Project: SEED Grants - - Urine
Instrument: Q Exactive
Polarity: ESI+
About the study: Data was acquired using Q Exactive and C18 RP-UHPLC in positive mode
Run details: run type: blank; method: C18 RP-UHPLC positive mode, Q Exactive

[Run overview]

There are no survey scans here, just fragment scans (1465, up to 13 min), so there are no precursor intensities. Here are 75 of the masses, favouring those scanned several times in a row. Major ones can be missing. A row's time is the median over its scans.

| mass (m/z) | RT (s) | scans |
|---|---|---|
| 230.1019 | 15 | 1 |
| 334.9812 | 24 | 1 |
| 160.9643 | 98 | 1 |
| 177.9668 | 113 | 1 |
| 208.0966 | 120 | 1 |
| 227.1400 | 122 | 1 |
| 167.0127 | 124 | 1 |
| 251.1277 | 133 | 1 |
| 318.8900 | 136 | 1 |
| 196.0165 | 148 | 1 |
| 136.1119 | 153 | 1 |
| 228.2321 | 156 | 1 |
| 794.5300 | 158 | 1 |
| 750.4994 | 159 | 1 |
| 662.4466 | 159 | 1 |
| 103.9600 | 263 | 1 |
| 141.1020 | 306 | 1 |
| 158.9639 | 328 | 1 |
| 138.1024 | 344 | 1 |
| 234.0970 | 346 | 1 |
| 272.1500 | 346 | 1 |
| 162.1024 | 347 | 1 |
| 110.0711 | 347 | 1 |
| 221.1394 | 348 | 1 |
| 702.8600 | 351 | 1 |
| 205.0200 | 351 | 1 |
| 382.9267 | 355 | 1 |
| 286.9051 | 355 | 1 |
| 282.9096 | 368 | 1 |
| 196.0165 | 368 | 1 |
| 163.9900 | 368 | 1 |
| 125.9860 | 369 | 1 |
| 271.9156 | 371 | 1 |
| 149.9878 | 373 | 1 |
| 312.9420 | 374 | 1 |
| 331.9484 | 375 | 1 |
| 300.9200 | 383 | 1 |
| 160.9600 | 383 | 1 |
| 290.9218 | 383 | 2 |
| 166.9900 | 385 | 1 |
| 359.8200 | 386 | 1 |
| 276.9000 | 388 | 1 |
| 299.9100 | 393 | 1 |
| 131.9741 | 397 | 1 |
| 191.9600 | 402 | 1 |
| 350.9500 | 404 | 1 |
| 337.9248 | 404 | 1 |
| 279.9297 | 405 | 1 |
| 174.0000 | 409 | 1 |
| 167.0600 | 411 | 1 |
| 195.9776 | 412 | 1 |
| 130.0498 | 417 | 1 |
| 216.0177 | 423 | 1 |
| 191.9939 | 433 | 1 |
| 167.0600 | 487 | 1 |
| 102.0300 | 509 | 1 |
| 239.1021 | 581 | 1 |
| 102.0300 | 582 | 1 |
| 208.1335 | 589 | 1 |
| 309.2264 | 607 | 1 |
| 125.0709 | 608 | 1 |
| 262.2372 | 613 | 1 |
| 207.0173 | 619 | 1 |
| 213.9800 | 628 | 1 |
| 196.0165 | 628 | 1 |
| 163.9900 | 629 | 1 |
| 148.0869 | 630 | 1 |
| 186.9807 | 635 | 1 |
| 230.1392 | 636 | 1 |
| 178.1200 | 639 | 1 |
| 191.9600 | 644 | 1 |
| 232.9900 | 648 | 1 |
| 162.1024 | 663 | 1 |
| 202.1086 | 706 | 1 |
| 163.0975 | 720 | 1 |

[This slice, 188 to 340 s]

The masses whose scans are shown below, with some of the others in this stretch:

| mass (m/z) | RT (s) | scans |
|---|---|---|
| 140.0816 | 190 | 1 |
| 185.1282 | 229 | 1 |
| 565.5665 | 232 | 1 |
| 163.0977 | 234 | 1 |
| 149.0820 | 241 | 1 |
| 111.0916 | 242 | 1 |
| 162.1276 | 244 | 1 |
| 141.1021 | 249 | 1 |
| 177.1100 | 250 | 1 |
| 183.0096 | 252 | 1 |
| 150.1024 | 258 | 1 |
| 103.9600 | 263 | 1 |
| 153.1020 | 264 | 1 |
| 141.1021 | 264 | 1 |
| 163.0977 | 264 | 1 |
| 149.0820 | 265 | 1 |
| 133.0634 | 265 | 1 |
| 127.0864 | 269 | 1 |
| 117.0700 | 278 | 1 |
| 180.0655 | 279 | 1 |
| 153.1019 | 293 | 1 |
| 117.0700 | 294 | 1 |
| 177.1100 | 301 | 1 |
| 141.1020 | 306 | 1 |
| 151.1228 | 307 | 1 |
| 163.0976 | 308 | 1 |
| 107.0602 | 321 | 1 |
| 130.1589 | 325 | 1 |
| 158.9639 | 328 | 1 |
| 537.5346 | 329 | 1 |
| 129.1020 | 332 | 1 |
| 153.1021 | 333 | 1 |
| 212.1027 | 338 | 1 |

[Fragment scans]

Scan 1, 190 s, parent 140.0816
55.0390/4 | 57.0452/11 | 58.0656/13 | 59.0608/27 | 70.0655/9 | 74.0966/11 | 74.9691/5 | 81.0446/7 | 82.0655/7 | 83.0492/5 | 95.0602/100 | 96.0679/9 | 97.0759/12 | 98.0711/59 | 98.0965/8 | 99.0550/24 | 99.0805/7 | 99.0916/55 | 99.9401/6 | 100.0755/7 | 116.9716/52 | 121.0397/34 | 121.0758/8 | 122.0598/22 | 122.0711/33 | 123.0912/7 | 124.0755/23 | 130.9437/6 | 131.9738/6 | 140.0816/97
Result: Likely formula C6H9N3O ([M+H]+, ion C6H10N3O+). Estimated probability 0.81.
Assigned peaks: 57.0452 C2H5N2+ (loss of C4H5NO) | 58.0656 C3H8N+ (loss of C3H2N2O) | 59.0608 C2H7N2+ (loss of C4H3NO) | 70.0655 C4H8N+ (loss of C2H2N2O) | 81.0446 C4H5N2+ (loss of C2H5NO) | 82.0655 C5H8N+ (loss of CH2N2O) | 83.0492 C5H7O+ (loss of CH3N3) | 95.0602 C5H7N2+ (loss of CH3NO) | 97.0759 C5H9N2+ (loss of HNCO) | 98.0711 C4H8N3+ (loss of C2H2O) | 99.0550 C4H7N2O+ (loss of C2H3N) | 100.0755 C5H10NO+ (loss of CN2) | 122.0711 C6H8N3+ (loss of H2O) | 140.0816 C6H10N3O+ (precursor)

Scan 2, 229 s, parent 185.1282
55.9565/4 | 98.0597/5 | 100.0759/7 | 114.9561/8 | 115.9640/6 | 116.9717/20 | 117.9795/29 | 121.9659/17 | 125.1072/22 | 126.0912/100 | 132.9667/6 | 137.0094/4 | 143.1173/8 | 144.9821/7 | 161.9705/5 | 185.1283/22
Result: Likely formula C9H16N2O2 ([M+H]+, ion C9H17N2O2+). Estimated probability 0.90. Class: Pyrrolidines.
Candidates for C9H16N2O2 [M+H]+, with the chance of each: N-[3-(2-oxopyrrolidin-1-yl)propyl]acetamide, CC(=O)NCCCN1CCCC1=O, p=55% | none of these, p=45%
Assigned peaks: 98.0597 C5H8NO+ (loss of C4H9NO) | 100.0759 C5H10NO+ (loss of C4H7NO) | 125.1072 C7H13N2+ (loss of C2H4O2) | 126.0912 C7H12NO+ (loss of C2H5NO) | 143.1173 C7H15N2O+ (loss of C2H2O) | 185.1283 C9H17N2O2+ (precursor)

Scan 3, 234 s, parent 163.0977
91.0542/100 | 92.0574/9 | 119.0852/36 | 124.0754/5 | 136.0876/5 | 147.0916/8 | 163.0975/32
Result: Composition C8H11N4+; not identified further. Estimated probability 0.99.
Assigned peaks: 136.0876 C7H10N3+ (loss of HCN) | 163.0975 C8H11N4+ (precursor)

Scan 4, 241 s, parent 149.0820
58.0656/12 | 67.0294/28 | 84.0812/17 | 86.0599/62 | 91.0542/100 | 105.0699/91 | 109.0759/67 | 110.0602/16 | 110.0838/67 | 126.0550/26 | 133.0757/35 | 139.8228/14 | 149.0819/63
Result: Composition C7H9N4+; not identified further.

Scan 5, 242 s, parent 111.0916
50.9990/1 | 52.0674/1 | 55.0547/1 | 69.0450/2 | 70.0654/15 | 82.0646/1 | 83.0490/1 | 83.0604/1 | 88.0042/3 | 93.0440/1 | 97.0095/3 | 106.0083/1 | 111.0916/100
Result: Composition C6H11N2+; not identified further. Estimated probability 1.00.
Assigned peaks: 55.0547 C4H7+ (loss of C2H4N2) | 69.0450 C3H5N2+ (loss of C3H6) | 70.0654 C4H8N+ (loss of C2H3N) | 82.0646 C5H8N+ (loss of CH3N) | 83.0604 C4H7N2+ (loss of C2H4) | 111.0916 C6H11N2+ (precursor)

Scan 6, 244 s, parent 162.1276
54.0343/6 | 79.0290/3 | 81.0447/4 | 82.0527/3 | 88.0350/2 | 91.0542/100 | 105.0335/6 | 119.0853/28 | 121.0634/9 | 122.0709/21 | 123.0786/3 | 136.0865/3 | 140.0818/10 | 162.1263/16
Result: Composition C11H16N+; not identified further. Estimated probability 0.96.
Assigned peaks: 54.0343 C3H4N+ | 91.0542 C7H7+ (loss of C4H9N) | 119.0853 C9H11+ (loss of C2H5N) | 162.1263 C11H16N+ (precursor)

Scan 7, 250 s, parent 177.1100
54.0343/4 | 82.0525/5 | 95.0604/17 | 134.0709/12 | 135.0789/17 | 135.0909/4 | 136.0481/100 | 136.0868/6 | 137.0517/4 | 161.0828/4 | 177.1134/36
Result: Small ions: 95.0604 C5H7N2+.

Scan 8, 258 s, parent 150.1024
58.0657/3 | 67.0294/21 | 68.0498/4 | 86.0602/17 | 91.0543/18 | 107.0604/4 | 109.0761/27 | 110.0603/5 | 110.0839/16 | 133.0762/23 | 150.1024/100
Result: Composition C8H12N3+; not identified further. Estimated probability 0.99.
Assigned peaks: 58.0657 C3H8N+ (loss of C5H4N2) | 67.0294 C3H3N2+ (loss of C5H9N) | 68.0498 C4H6N+ (loss of C4H6N2) | 91.0543 C7H7+ (loss of CH5N3) | 107.0604 C6H7N2+ (loss of C2H5N) | 109.0761 C6H9N2+ (loss of C2H3N) | 133.0762 C8H9N2+ (loss of NH3) | 150.1024 C8H12N3+ (precursor)

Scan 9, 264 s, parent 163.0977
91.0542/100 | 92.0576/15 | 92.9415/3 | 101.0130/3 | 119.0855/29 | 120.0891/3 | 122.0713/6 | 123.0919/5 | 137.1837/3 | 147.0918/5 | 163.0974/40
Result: Composition C8H11N4+; not identified further. Estimated probability 0.99.
Assigned peaks: 122.0713 C6H8N3+ (loss of C2H3N) | 123.0919 C7H11N2+ (loss of CN2) | 163.0974 C8H11N4+ (precursor)

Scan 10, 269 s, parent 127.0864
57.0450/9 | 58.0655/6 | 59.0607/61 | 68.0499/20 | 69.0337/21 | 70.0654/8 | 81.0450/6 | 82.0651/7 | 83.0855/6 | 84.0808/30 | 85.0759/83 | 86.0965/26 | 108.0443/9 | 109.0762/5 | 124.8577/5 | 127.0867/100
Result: Composition C6H11N2O+; not identified further. Estimated probability 1.00.
Assigned peaks: 57.0450 C2H5N2+ (loss of C4H6O) | 58.0655 C3H8N+ (loss of C3H3NO) | 59.0607 C2H7N2+ (loss of C4H4O) | 68.0499 C4H6N+ (loss of C2H5NO) | 69.0337 C4H5O+ (loss of C2H6N2) | 70.0654 C4H8N+ (loss of C2H3NO) | 81.0450 C4H5N2+ (loss of C2H6O) | 82.0651 C5H8N+ (loss of CH3NO) | 84.0808 C5H10N+ (loss of HNCO) | 85.0759 C4H9N2+ (loss of C2H2O) | 109.0762 C6H9N2+ (loss of H2O) | 127.0867 C6H11N2O+ (precursor)

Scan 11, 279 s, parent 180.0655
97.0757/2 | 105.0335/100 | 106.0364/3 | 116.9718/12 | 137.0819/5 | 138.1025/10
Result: Composition C9H10NO3+; not identified further. Estimated probability 1.00. Class: Benzene and substituted derivatives.
Assigned peaks: 105.0335 C7H5O+ (loss of C2H5NO2)

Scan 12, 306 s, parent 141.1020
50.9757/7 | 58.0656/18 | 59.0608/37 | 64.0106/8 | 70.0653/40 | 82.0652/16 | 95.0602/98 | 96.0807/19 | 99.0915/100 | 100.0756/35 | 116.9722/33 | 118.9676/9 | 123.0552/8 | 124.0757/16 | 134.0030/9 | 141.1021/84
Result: Composition C7H13N2O+; not identified further. Estimated probability 0.99.
Assigned peaks: 58.0656 C3H8N+ (loss of C4H5NO) | 59.0608 C2H7N2+ (loss of C5H6O) | 70.0653 C4H8N+ (loss of C3H5NO) | 82.0652 C5H8N+ (loss of C2H5NO) | 95.0602 C5H7N2+ (loss of C2H6O) | 96.0807 C6H10N+ (loss of CH3NO) | 99.0915 C5H11N2+ (loss of C2H2O) | 100.0756 C5H10NO+ (loss of C2H3N) | 124.0757 C7H10NO+ (loss of NH3) | 141.1021 C7H13N2O+ (precursor)

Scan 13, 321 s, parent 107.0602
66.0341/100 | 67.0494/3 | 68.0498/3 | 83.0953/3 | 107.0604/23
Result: Composition C6H7N2+; not identified further. Estimated probability 0.98.
Assigned peaks: 66.0341 C4H4N+ (loss of C2H3N) | 107.0604 C6H7N2+ (precursor)

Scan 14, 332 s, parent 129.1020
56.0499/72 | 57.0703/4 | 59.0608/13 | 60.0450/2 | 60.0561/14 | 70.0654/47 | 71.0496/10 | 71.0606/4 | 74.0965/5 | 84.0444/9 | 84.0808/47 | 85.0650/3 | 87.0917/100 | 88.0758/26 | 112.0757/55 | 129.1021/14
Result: Composition C6H13N2O+; not identified further. Estimated probability 1.00.
Assigned peaks: 56.0499 C3H6N+ (loss of C3H7NO) | 57.0703 C4H9+ (loss of C2H4N2O) | 59.0608 C2H7N2+ (loss of C4H6O) | 70.0654 C4H8N+ (loss of C2H5NO) | 71.0496 C4H7O+ (loss of C2H6N2) | 71.0606 C3H7N2+ (loss of C3H6O) | 74.0965 C4H12N+ (loss of C2HNO) | 84.0444 C4H6NO+ (loss of C2H7N) | 84.0808 C5H10N+ (loss of CH3NO) | 87.0917 C4H11N2+ (loss of C2H2O) | 88.0758 C4H10NO+ (loss of C2H3N) | 112.0757 C6H10NO+ (loss of NH3) | 129.1021 C6H13N2O+ (precursor)

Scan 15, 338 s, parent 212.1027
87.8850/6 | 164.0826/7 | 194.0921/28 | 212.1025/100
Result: Likely formula C9H13N3O3 ([M+H]+, ion C9H14N3O3+). Estimated probability 0.88.
Assigned peaks: 164.0826 C8H10N3O+ (loss of CH4O2) | 194.0921 C9H12N3O2+ (loss of H2O) | 212.1025 C9H14N3O3+ (precursor)

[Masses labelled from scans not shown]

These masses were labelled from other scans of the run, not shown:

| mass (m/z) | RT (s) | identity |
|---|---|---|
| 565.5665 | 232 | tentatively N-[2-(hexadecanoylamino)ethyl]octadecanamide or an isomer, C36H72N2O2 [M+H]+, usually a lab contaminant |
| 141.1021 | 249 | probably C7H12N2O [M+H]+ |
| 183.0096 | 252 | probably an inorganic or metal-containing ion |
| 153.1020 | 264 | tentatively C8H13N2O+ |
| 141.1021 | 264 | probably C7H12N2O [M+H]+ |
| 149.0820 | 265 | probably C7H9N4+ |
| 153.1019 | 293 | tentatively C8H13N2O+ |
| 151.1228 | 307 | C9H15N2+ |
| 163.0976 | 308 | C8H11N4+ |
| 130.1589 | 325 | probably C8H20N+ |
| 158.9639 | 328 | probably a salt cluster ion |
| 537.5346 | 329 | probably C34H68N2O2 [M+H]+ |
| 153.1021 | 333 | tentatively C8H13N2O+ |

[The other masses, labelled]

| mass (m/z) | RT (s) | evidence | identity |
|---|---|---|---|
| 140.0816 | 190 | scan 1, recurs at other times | probably C6H9N3O [M+H]+ (perhaps background, or a peak's tail) |
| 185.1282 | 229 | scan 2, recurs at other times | probably C9H16N2O2 [M+H]+ (perhaps background, or a peak's tail) |
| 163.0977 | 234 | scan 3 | C8H11N4+ |
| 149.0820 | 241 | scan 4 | probably C7H9N4+ |
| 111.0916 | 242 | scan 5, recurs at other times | C6H11N2+ (perhaps background, or a peak's tail) |
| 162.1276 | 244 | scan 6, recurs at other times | C11H16N+ (perhaps background, or a peak's tail) |
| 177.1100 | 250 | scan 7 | unknown |
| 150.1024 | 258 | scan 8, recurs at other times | C8H12N3+ (perhaps background, or a peak's tail) |
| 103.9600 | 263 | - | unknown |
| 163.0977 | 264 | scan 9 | C8H11N4+ |
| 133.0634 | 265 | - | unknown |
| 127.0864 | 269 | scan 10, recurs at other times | C6H11N2O+ (perhaps background, or a peak's tail) |
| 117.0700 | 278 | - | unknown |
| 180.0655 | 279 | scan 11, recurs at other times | C9H10NO3+ (perhaps background, or a peak's tail) |
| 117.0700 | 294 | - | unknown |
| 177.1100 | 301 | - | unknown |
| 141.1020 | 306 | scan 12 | C7H13N2O+ |
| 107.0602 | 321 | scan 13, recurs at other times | C6H7N2+ (perhaps background, or a peak's tail) |
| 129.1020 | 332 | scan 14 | C6H13N2O+ |
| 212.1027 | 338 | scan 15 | probably C9H13N3O3 [M+H]+ |